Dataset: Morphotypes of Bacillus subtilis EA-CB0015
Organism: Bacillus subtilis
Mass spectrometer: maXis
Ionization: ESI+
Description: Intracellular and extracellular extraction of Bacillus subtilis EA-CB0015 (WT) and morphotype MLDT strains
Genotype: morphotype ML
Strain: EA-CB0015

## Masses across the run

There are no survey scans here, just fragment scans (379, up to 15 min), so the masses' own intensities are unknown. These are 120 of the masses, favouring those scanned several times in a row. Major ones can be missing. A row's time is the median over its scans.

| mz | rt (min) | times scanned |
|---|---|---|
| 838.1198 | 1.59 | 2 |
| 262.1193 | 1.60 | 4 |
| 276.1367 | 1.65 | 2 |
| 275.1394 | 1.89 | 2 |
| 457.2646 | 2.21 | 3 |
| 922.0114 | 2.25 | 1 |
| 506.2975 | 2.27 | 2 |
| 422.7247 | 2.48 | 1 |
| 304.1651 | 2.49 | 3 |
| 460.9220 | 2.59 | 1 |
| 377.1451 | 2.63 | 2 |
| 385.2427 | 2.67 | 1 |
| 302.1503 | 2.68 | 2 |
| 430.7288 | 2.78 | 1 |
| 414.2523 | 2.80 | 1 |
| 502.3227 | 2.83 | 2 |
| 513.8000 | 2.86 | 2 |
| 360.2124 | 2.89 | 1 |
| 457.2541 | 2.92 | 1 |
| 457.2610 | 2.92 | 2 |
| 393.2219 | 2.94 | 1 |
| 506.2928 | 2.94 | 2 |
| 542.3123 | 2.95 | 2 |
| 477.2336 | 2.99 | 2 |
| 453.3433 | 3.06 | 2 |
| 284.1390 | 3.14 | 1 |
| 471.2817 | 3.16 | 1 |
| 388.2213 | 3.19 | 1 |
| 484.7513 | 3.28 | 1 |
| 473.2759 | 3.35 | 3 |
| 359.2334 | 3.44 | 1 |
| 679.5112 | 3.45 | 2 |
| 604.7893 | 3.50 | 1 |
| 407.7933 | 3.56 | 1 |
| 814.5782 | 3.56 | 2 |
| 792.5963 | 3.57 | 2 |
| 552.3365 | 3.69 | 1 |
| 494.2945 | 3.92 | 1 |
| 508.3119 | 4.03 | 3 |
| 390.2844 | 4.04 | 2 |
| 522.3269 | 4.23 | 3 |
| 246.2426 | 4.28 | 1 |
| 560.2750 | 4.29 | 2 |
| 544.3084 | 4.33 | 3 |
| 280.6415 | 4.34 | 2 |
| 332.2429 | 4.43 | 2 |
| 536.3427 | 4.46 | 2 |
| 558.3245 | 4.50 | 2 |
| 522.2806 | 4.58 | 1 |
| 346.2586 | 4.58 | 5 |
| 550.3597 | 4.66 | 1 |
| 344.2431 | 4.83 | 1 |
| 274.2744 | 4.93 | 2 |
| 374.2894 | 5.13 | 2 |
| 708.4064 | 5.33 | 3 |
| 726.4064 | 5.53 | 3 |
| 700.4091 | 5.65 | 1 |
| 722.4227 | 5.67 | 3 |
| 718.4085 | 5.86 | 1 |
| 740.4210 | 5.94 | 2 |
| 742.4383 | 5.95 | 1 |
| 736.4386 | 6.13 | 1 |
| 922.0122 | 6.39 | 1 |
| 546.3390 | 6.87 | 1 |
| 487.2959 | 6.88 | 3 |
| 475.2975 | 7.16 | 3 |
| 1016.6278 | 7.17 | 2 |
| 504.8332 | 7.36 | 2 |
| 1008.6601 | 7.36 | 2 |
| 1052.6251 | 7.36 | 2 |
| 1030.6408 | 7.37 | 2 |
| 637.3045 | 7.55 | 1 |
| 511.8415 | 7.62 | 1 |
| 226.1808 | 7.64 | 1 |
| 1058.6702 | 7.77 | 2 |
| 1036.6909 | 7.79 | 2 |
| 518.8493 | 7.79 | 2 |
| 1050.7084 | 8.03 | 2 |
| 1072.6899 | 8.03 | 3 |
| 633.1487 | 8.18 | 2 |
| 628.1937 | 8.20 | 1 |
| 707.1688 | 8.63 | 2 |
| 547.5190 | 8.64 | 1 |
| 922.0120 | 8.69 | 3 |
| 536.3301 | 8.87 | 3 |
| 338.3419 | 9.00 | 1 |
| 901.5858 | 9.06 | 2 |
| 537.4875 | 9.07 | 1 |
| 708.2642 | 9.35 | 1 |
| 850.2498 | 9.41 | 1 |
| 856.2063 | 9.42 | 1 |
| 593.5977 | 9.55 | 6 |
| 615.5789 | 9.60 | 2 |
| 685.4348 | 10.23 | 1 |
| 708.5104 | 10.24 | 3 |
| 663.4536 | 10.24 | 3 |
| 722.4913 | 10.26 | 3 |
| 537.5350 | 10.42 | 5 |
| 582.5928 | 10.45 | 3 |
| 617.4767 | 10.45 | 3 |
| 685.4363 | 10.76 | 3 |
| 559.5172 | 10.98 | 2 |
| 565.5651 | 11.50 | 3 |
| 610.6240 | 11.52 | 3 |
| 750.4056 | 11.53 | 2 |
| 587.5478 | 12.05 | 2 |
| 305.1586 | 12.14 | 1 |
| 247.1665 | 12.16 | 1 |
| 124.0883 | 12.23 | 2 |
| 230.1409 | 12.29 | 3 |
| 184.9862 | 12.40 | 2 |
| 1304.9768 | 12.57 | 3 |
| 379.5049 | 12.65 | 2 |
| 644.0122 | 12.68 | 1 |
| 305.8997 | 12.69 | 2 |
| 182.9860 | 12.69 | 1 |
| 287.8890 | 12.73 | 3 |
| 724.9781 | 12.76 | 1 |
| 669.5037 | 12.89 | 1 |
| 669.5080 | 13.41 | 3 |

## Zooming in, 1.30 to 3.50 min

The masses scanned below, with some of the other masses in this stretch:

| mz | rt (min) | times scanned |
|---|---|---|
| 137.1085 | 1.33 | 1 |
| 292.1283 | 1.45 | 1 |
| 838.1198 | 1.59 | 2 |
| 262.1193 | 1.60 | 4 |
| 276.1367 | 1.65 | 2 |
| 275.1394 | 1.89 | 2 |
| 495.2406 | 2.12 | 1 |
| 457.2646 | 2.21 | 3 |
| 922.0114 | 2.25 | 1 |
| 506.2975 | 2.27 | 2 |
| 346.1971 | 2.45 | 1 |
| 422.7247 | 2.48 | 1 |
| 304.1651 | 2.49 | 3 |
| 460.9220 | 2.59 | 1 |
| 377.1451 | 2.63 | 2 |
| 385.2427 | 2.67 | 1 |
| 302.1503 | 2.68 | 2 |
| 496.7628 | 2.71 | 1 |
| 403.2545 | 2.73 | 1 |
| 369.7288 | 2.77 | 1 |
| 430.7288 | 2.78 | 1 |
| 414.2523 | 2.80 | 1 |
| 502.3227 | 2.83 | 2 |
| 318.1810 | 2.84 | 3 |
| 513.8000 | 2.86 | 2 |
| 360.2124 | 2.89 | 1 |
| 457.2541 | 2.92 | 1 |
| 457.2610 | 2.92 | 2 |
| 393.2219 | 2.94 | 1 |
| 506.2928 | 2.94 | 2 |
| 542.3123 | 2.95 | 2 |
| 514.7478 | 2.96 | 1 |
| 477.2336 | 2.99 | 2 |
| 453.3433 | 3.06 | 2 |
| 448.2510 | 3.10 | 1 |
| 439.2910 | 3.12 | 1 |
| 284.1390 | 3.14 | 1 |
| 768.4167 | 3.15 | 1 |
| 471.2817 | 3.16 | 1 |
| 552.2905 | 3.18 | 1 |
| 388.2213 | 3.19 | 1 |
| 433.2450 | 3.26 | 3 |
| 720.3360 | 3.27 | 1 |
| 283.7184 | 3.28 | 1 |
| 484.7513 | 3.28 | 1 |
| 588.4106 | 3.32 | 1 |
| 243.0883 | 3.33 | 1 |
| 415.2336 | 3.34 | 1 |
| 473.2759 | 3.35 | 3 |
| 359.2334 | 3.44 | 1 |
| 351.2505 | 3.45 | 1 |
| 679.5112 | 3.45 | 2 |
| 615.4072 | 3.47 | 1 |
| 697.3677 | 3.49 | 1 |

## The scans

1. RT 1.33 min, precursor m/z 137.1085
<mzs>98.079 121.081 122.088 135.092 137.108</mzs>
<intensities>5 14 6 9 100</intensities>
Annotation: Composition C8H13N2+; not identified further. A better scan would help confirm this.

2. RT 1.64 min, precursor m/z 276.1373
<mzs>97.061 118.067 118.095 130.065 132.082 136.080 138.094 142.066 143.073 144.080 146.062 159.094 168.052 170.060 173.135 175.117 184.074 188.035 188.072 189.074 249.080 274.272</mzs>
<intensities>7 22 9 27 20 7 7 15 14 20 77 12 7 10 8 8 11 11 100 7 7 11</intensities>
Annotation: Small ions: 142.066 C10H8N+, 132.082 C9H10N+.

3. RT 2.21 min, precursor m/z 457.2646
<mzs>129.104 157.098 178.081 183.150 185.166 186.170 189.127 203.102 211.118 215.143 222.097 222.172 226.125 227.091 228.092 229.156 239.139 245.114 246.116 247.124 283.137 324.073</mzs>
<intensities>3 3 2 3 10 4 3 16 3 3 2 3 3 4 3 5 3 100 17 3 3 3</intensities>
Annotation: Best ion formula, uncertain: C21H37N4O7+. A better scan would help confirm this. (p = 0.86).
Peaks: 185.166 C10H21N2O+; 203.102 C8H15N2O4+; 229.156 C11H21N2O3+; 245.114 C10H17N2O5+

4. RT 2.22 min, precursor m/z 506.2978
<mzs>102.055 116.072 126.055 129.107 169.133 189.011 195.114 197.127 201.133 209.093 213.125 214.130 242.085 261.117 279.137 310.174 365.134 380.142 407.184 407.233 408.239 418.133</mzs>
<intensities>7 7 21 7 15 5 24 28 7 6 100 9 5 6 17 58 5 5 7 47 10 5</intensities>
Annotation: C25H40N5O6+; most likely C25H39N5O6 as [M+H]+. No structure assigned. (p = 0.92). Class: Polypeptides. A better scan would help confirm this.
Peaks: 102.055 C4H8NO2+; 116.072 C5H10NO2+; 126.055 C6H8NO2+; 195.114 C10H15N2O2+; 209.093 C10H13N2O3+; 213.125 C10H17N2O3+; 279.137 C14H19N2O4+; 310.174 C10H24N5O6+
Structure candidates for C25H39N5O6 [M+H]+, most likely first: CC(C)C(N)C(=O)N1CCCC1C(=O)N1CCCC1C(=O)N1CCCC1C(=O)N1CCCC1C(=O)O (in silico), p=0.18; other, p=0.82

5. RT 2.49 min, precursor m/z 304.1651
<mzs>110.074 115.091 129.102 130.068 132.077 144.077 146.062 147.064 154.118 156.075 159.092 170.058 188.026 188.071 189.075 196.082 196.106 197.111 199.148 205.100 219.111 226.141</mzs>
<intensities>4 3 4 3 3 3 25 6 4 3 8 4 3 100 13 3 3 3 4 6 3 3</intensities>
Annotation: [M+H]+ of C16H21N3O3; a weak lead is Val-trp, CC(C)C(N)C(=O)NC(Cc1c[nH]c2ccccc12)C(=O)O or something close to it. (p = 0.60). Class: Carboxylic acids and derivatives.
Peaks: 129.102 C6H13N2O+; 146.062 C9H8NO+; 159.092 C10H11N2+; 188.071 C11H10NO2+; 205.100 C11H13N2O2+ (C5H9NO lost)

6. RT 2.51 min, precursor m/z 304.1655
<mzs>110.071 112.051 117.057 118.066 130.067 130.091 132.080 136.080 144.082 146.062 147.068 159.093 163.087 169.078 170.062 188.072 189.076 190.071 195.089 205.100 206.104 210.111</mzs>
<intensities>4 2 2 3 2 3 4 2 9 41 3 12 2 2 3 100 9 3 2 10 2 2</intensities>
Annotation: [M+H]+ of C16H21N3O3; a weak lead is Val-trp, CC(C)C(N)C(=O)NC(Cc1c[nH]c2ccccc12)C(=O)O or something close to it. (p = 0.61). Class: Carboxylic acids and derivatives.
Peaks: 110.071 C5H8N3+; 144.082 C10H10N+; 159.093 C10H11N2+; 188.072 C11H10NO2+

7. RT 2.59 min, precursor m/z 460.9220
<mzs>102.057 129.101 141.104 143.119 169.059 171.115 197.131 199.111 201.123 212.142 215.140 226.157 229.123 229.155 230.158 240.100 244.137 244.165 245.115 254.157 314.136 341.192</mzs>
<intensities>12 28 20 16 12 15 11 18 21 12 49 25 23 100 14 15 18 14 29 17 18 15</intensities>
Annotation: Small ions: 141.104 C7H13N2O+, 102.057 C4H8NO2+.

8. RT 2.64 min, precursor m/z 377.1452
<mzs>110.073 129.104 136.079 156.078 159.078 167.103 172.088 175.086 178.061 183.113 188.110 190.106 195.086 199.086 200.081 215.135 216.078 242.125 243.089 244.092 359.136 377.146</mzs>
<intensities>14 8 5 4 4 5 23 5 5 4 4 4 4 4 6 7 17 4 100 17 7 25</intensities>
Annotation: [M+H]+ of C17H20N4O6; best candidate, uncertain: Riboflavin, Cc1cc2nc3c(=O)[nH]c(=O)nc-3n(CC(O)C(O)C(O)CO)c2cc1C. (p = 0.67). Class: Pteridines and derivatives.
Peaks: 167.103 C5H15N2O4+; 172.088 C10H10N3+; 175.086 C10H11N2O+; 178.061 C8H8N3O2+; 199.086 C12H11N2O+; 200.081 C11H10N3O+; 216.078 C11H10N3O2+; 359.136 C17H19N4O5+ (H2O lost); 377.146 C17H21N4O6+ precursor
Structure candidates for C17H20N4O6 [M+H]+, most likely first: Riboflavin, Cc1cc2nc3c(=O)[nH]c(=O)nc-3n(CC(O)C(O)C(O)CO)c2cc1C, p=0.67; Cc1cc2nc(-c3nnco3)c(=O)n(CC(O)C(O)C(O)CO)c2cc1C, p=0.10; Cc1cccc2c1nc1c(=O)n(C)c(=O)nc-1n2CC(O)C(O)C(O)CO, p=0.06; Cc1cc2nc3[nH]c(=O)n(CC(O)C(O)C(O)CO)c(=O)c3nc2cc1C, p=0.06; other, p=0.11

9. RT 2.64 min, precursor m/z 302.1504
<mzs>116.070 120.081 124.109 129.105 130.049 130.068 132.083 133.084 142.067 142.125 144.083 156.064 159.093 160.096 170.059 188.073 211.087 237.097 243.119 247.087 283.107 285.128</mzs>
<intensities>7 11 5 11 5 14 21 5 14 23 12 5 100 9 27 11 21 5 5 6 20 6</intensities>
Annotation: [M+H]+ of C16H19N3O3; a weak lead is trp-pro, NC(Cc1c[nH]c2ccccc12)C(=O)N1CCCC1C(=O)O or something close to it. (p = 0.65). Class: Carboxylic acids and derivatives.
Peaks: 116.070 C5H10NO2+; 120.081 C8H10N+; 130.049 C5H8NO3+; 142.067 C10H8N+; 159.093 C10H11N2+; 170.059 C11H8NO+; 188.073 C11H10NO2+; 211.087 C13H11N2O+ (C3H9NO2 lost)

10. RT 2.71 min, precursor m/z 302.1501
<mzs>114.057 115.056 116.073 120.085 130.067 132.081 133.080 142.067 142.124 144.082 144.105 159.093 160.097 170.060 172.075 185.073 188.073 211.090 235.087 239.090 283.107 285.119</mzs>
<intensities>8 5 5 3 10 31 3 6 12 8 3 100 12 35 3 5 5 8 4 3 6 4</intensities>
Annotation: Composition C16H20N3O3+; not identified further. (p = 1.00). Class: Carboxylic acids and derivatives.
Peaks: 114.057 C5H8NO2+; 130.067 C9H8N+; 132.081 C9H10N+; 142.124 C8H16NO+; 144.082 C10H10N+; 159.093 C10H11N2+; 170.060 C11H8NO+; 185.073 C11H9N2O+; 188.073 C11H10NO2+

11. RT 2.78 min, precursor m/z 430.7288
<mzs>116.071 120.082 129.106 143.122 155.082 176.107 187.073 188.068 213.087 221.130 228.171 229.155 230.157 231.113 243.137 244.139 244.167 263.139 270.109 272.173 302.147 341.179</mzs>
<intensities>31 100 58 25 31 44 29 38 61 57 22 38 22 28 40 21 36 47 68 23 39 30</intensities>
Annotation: Small ions: 120.082 C8H10N+, 116.071 C5H10NO2+. Often a marker: 120.082 (phenylalanine immonium); isomers are possible.

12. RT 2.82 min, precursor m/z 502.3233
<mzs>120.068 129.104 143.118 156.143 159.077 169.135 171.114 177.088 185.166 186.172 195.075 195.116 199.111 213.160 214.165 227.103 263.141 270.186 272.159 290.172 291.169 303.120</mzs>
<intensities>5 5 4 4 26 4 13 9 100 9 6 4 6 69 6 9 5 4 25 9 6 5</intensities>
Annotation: Best ion formula, uncertain: C23H44N5O7+. (p = 0.53).
Peaks: 129.104 C6H13N2O+; 143.118 C7H15N2O+; 159.077 C6H11N2O3+; 169.135 C9H17N2O+; 171.114 C8H15N2O2+; 177.088 C6H13N2O4+; 185.166 C10H21N2O+; 195.116 C15H15+; 199.111 C14H15O+; 213.160 C11H21N2O2+; 227.103 C10H15N2O4+; 270.186 C18H24NO+; 290.172 C12H24N3O5+; 291.169 C11H23N4O5+; 303.120 C12H19N2O7+

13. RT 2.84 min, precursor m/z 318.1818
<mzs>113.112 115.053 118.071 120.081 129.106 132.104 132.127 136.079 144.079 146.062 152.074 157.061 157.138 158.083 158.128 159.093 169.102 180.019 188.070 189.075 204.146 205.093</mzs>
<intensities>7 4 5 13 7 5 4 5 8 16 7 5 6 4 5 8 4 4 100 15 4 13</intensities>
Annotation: Best ion formula, uncertain: C17H24N3O3+. (p = 0.56).
Peaks: 115.053 C9H7+; 120.081 C8H10N+; 132.104 C6H14NO2+; 146.062 C9H8NO+; 157.061 C6H9N2O3+; 158.083 C7H12NO3+; 159.093 C10H11N2+; 169.102 C13H13+; 188.070 C11H10NO2+

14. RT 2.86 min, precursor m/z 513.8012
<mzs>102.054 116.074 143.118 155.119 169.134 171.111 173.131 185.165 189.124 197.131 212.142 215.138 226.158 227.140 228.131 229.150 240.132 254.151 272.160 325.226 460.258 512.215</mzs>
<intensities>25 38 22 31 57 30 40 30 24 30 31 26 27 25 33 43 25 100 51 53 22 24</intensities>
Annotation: Small ions: 102.054 C4H8NO2+.

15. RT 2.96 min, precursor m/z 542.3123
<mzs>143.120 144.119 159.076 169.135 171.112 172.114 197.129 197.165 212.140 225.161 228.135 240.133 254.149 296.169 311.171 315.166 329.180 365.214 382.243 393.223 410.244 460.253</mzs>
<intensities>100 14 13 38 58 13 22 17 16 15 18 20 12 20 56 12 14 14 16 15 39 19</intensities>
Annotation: Small ions: 169.135 C9H17N2O+, 143.120 C7H15N2O+.

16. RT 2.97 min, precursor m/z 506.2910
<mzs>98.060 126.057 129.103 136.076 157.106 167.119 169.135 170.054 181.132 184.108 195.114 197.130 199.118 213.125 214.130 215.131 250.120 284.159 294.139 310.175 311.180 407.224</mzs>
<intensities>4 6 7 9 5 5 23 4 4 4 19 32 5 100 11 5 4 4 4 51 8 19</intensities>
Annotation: C25H40N5O6+; most likely C25H39N5O6 as [M+H]+. No structure assigned. (p = 0.93). Class: Polypeptides.
Peaks: 129.103 C6H13N2O+; 136.076 C8H10NO+; 167.119 C9H15N2O+; 169.135 C9H17N2O+; 195.114 C10H15N2O2+; 197.130 C10H17N2O2+; 213.125 C10H17N2O3+
Structure candidates for C25H39N5O6 [M+H]+, most likely first: CC(C)C(N)C(=O)N1CCCC1C(=O)N1CCCC1C(=O)N1CCCC1C(=O)N1CCCC1C(=O)O (in silico), p=0.22; other, p=0.78

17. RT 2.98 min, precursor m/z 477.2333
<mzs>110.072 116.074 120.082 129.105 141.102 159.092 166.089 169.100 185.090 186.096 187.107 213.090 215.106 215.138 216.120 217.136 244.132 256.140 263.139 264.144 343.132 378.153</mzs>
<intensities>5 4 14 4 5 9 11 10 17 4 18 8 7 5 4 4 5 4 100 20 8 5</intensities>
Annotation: C23H33N4O7+; most likely C23H32N4O7 as [M+H]+. No structure assigned. (p = 0.96). Class: Carboxylic acids and derivatives.
Peaks: 110.072 C5H8N3+; 120.082 C8H10N+; 141.102 C7H13N2O+; 159.092 C10H11N2+; 187.107 C8H15N2O3+; 217.136 C13H17N2O+; 256.140 C9H22NO7+; 263.139 C14H19N2O3+; 343.132 C18H19N2O5+; 378.153 C19H24NO7+ (C4H9N3 lost)
Structure candidates for C23H32N4O7 [M+H]+, most likely first: CC(C)C(N)C(=O)NC(CC(=O)O)C(=O)N1CCCC1C(=O)NC(Cc1ccccc1)C(=O)O (in silico), p=0.09; CC(C)C(NC(=O)C(N)CC(=O)O)C(=O)N1CCCC1C(=O)NC(Cc1ccccc1)C(=O)O (in silico), p=0.05; other, p=0.86

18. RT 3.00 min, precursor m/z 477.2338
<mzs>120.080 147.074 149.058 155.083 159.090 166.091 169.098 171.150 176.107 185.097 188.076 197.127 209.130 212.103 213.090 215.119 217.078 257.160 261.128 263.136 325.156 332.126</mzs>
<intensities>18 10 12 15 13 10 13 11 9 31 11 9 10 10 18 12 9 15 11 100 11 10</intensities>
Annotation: C23H33N4O7+; most likely C23H32N4O7 as [M+H]+. No structure assigned. (p = 0.92). Class: Carboxylic acids and derivatives. A better scan would help confirm this.
Peaks: 120.080 C8H10N+; 155.083 C7H11N2O2+; 169.098 C8H13N2O2+; 171.150 C9H19N2O+; 176.107 C11H14NO+; 185.097 C13H13O+; 197.127 C10H17N2O2+; 209.130 C11H17N2O2+; 212.103 C9H14N3O3+; 215.119 C13H15N2O+; 257.160 C11H21N4O3+; 261.128 C19H17O+; 263.136 C9H19N4O5+; 325.156 C19H21N2O3+
Structure candidates for C23H32N4O7 [M+H]+, most likely first: CC(C)C(N)C(=O)NC(CC(=O)O)C(=O)N1CCCC1C(=O)NC(Cc1ccccc1)C(=O)O (in silico), p=0.08; CC(C)C(NC(=O)C(N)CC(=O)O)C(=O)N1CCCC1C(=O)NC(Cc1ccccc1)C(=O)O (in silico), p=0.05; other, p=0.87

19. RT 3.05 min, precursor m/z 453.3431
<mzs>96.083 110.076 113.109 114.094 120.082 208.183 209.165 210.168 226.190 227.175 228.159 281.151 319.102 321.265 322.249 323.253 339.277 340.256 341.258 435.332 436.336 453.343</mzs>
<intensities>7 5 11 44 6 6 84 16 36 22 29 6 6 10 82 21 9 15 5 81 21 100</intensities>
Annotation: Composition C24H45N4O4+; not identified further. (p = 0.99). Class: Lactams.
Peaks: 120.082 C8H10N+; 208.183 C12H22N3+; 209.165 C12H21N2O+; 226.190 C12H24N3O+; 227.175 C12H23N2O2+; 228.159 C12H22NO3+; 281.151 C14H21N2O4+; 321.265 C18H33N4O+; 322.249 C18H32N3O2+; 435.332 C24H43N4O3+ (H2O lost); 453.343 C24H45N4O4+ precursor

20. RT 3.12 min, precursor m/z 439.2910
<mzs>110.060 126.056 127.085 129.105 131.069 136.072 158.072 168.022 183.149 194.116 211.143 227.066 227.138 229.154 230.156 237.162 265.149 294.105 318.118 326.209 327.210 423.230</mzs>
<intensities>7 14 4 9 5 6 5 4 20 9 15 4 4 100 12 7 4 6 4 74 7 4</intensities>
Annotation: C22H39N4O5+; most likely C22H38N4O5 as [M+H]+. No structure assigned. (p = 0.94). Class: Polypeptides.
Peaks: 110.060 C6H8NO+; 126.056 C6H8NO2+; 136.072 C3H10N3O3+; 158.072 C9H8N3+; 183.149 C10H19N2O+; 227.066 C9H11N2O5+; 227.138 C11H19N2O3+; 229.154 C11H21N2O3+; 265.149 C9H21N4O5+; 326.209 C16H28N3O4+
Structure candidates for C22H38N4O5 [M+H]+, most likely first: CC(C)CC(N)C(=O)N1CCCC1C(=O)N1CCCC1C(=O)NC(CC(C)C)C(=O)O, p=0.13; CCC(C)C(N)C(=O)N1CCCC1C(=O)N1CCCC1C(=O)NC(CC(C)C)C(=O)O (in silico), p=0.06; CCC(C)C(N)C(=O)N1CCCC1C(=O)N1CCCC1C(=O)NC(C(=O)O)C(C)CC (in silico), p=0.05; CCC(C)C(NC(=O)C1CCCN1C(=O)C1CCCN1C(=O)C(N)CC(C)C)C(=O)O (in silico), p=0.04; other, p=0.72

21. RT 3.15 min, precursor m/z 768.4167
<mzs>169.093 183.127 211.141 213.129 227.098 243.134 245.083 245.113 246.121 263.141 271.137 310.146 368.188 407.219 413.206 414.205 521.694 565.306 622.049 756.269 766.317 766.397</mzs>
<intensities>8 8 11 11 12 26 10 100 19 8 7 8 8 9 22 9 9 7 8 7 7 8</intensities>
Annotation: Best ion formula, uncertain: C35H58N7O12+. A better scan would help confirm this. (p = 0.67).
Peaks: 211.141 C6H19N4O4+; 245.113 C10H17N2O5+; 246.121 C8H16N5O4+

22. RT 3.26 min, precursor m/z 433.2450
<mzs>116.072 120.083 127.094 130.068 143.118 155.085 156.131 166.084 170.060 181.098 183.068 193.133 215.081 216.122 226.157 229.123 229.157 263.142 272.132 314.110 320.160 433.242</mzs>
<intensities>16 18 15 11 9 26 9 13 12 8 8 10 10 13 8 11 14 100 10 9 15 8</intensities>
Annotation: Best ion formula, uncertain: C22H33N4O5+. A better scan would help confirm this. (p = 0.75).
Peaks: 116.072 C5H10NO2+; 143.118 C7H15N2O+; 155.085 C12H11+; 170.060 C11H8NO+; 181.098 C9H13N2O2+; 183.068 C10H7N4+; 193.133 C11H17N2O+; 215.081 C12H11N2O2+; 229.123 C15H17O2+; 229.157 C11H21N2O3+; 320.160 C16H22N3O4+; 433.242 C22H33N4O5+ precursor
Structure candidates for C22H32N4O5 [M+H]+, most likely first: CC(N)C(=O)NC(C(=O)N1CCCC1C(=O)NC(Cc1ccccc1)C(=O)O)C(C)C, p=0.15; CCC(C)C(N)C(=O)NCC(=O)N1CCCC1C(=O)NC(Cc1ccccc1)C(=O)O (in silico), p=0.04; other, p=0.81

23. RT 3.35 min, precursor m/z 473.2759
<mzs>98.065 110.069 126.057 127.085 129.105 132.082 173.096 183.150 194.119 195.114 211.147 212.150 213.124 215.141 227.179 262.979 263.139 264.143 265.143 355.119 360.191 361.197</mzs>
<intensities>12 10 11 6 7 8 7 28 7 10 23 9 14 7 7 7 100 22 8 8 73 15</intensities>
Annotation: C25H37N4O5+; most likely C25H36N4O5 as [M+H]+. No structure assigned. (p = 0.93). Class: Polypeptides. A better scan would help confirm this.
Peaks: 132.082 C9H10N+; 173.096 C12H13O+; 183.150 C10H19N2O+; 194.119 C11H16NO2+; 195.114 C10H15N2O2+; 211.147 C16H19+; 213.124 C10H17N2O3+; 215.141 C10H19N2O3+; 227.179 C17H23+; 263.139 C14H19N2O3+; 360.191 C19H26N3O4+
Structure candidates for C25H36N4O5 [M+H]+, most likely first: CCC(C)C(N)C(=O)N1CCCC1C(=O)N1CCCC1C(=O)NC(Cc1ccccc1)C(=O)O (in silico), p=0.06; CC(C)CC(N)C(=O)N1CCCC1C(=O)N1CCCC1C(=O)NC(Cc1ccccc1)C(=O)O (in silico), p=0.05; other, p=0.89

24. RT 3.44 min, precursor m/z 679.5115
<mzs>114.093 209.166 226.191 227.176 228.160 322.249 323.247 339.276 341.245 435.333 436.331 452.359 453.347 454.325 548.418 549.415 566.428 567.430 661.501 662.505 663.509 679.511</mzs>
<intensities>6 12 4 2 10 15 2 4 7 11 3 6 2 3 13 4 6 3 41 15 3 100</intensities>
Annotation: Best ion formula, uncertain: C36H67N6O6+. (p = 0.81). Class: Lactams.
Peaks: 114.093 C6H12NO+; 209.166 C12H21N2O+; 226.191 C12H24N3O+; 227.176 C12H23N2O2+; 228.160 C12H22NO3+; 322.249 C18H32N3O2+; 339.276 C18H35N4O2+; 436.331 C23H42N5O3+; 452.359 C24H46N5O3+; 453.347 C24H45N4O4+; 454.325 C24H44N3O5+; 661.501 C36H65N6O5+ (H2O lost); 679.511 C36H67N6O6+ precursor

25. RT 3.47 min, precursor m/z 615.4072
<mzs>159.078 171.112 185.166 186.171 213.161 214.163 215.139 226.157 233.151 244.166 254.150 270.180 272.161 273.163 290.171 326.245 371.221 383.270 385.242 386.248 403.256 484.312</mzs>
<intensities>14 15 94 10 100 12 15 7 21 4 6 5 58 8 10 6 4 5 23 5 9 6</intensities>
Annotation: C29H55N6O8+; most likely C29H54N6O8 as [M+H]+. No structure assigned. (p = 0.98). Class: Carboxylic acids and derivatives.
Peaks: 159.078 C6H11N2O3+; 171.112 C8H15N2O2+; 185.166 C10H21N2O+; 213.161 C11H21N2O2+; 215.139 C10H19N2O3+; 244.166 C11H22N3O3+; 254.150 C12H20N3O3+; 272.161 C12H22N3O4+; 290.171 C12H24N3O5+; 326.245 C17H32N3O3+; 371.221 C18H31N2O6+; 484.312 C23H42N5O6+

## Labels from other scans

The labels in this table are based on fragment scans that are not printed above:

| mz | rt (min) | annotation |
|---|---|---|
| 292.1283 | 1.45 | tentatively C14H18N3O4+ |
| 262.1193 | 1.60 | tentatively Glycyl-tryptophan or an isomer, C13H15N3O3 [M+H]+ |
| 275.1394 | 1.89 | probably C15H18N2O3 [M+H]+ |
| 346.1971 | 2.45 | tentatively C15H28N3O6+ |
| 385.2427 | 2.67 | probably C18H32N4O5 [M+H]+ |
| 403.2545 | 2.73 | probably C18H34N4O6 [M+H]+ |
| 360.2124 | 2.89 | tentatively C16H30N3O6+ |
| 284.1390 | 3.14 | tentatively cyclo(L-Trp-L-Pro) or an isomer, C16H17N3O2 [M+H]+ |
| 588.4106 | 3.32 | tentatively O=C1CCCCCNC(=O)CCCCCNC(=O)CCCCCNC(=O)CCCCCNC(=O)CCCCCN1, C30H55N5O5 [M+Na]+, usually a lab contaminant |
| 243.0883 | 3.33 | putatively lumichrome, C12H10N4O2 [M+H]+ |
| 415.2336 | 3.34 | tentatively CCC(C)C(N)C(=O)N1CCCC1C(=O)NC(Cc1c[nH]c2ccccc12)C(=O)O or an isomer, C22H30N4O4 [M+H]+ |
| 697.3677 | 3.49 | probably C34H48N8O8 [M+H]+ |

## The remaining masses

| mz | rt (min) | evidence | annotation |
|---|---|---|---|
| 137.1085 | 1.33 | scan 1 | probably C8H13N2+ |
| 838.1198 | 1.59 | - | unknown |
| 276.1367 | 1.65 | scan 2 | unknown |
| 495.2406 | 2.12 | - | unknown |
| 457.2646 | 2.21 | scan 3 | tentatively C21H37N4O7+ |
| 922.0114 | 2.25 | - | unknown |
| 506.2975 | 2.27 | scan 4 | probably C25H39N5O6 [M+H]+ |
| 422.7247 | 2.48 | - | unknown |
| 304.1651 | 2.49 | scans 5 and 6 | tentatively Val-trp or an isomer, C16H21N3O3 [M+H]+ |
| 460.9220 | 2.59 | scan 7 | unknown |
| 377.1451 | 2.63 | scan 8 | tentatively Riboflavin, C17H20N4O6 [M+H]+ |
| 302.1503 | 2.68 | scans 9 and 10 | tentatively trp-pro or an isomer, C16H19N3O3 [M+H]+ |
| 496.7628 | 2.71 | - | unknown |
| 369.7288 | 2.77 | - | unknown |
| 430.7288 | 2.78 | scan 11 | unknown |
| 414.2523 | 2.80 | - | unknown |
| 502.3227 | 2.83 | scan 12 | tentatively C23H44N5O7+ |
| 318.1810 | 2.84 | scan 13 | tentatively C17H24N3O3+ |
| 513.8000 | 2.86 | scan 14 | unknown |
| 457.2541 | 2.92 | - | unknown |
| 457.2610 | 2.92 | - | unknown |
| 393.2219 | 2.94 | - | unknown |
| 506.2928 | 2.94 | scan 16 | probably C25H39N5O6 [M+H]+ |
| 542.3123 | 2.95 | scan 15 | unknown |
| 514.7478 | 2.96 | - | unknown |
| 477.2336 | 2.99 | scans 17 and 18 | probably C23H32N4O7 [M+H]+ |
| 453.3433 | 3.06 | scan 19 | C24H45N4O4+ |
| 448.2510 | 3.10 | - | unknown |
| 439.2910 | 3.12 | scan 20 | probably C22H38N4O5 [M+H]+ |
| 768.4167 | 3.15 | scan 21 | tentatively C35H58N7O12+ |
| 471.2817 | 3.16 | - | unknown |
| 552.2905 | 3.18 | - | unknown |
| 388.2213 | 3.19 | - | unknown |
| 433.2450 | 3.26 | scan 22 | tentatively C22H33N4O5+ |
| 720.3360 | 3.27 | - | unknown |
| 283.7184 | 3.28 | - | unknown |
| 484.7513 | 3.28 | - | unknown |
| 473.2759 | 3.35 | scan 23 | probably C25H36N4O5 [M+H]+ |
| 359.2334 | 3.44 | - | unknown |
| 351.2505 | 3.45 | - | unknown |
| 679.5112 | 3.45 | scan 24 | tentatively C36H67N6O6+ |
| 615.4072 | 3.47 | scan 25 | probably C29H54N6O8 [M+H]+ |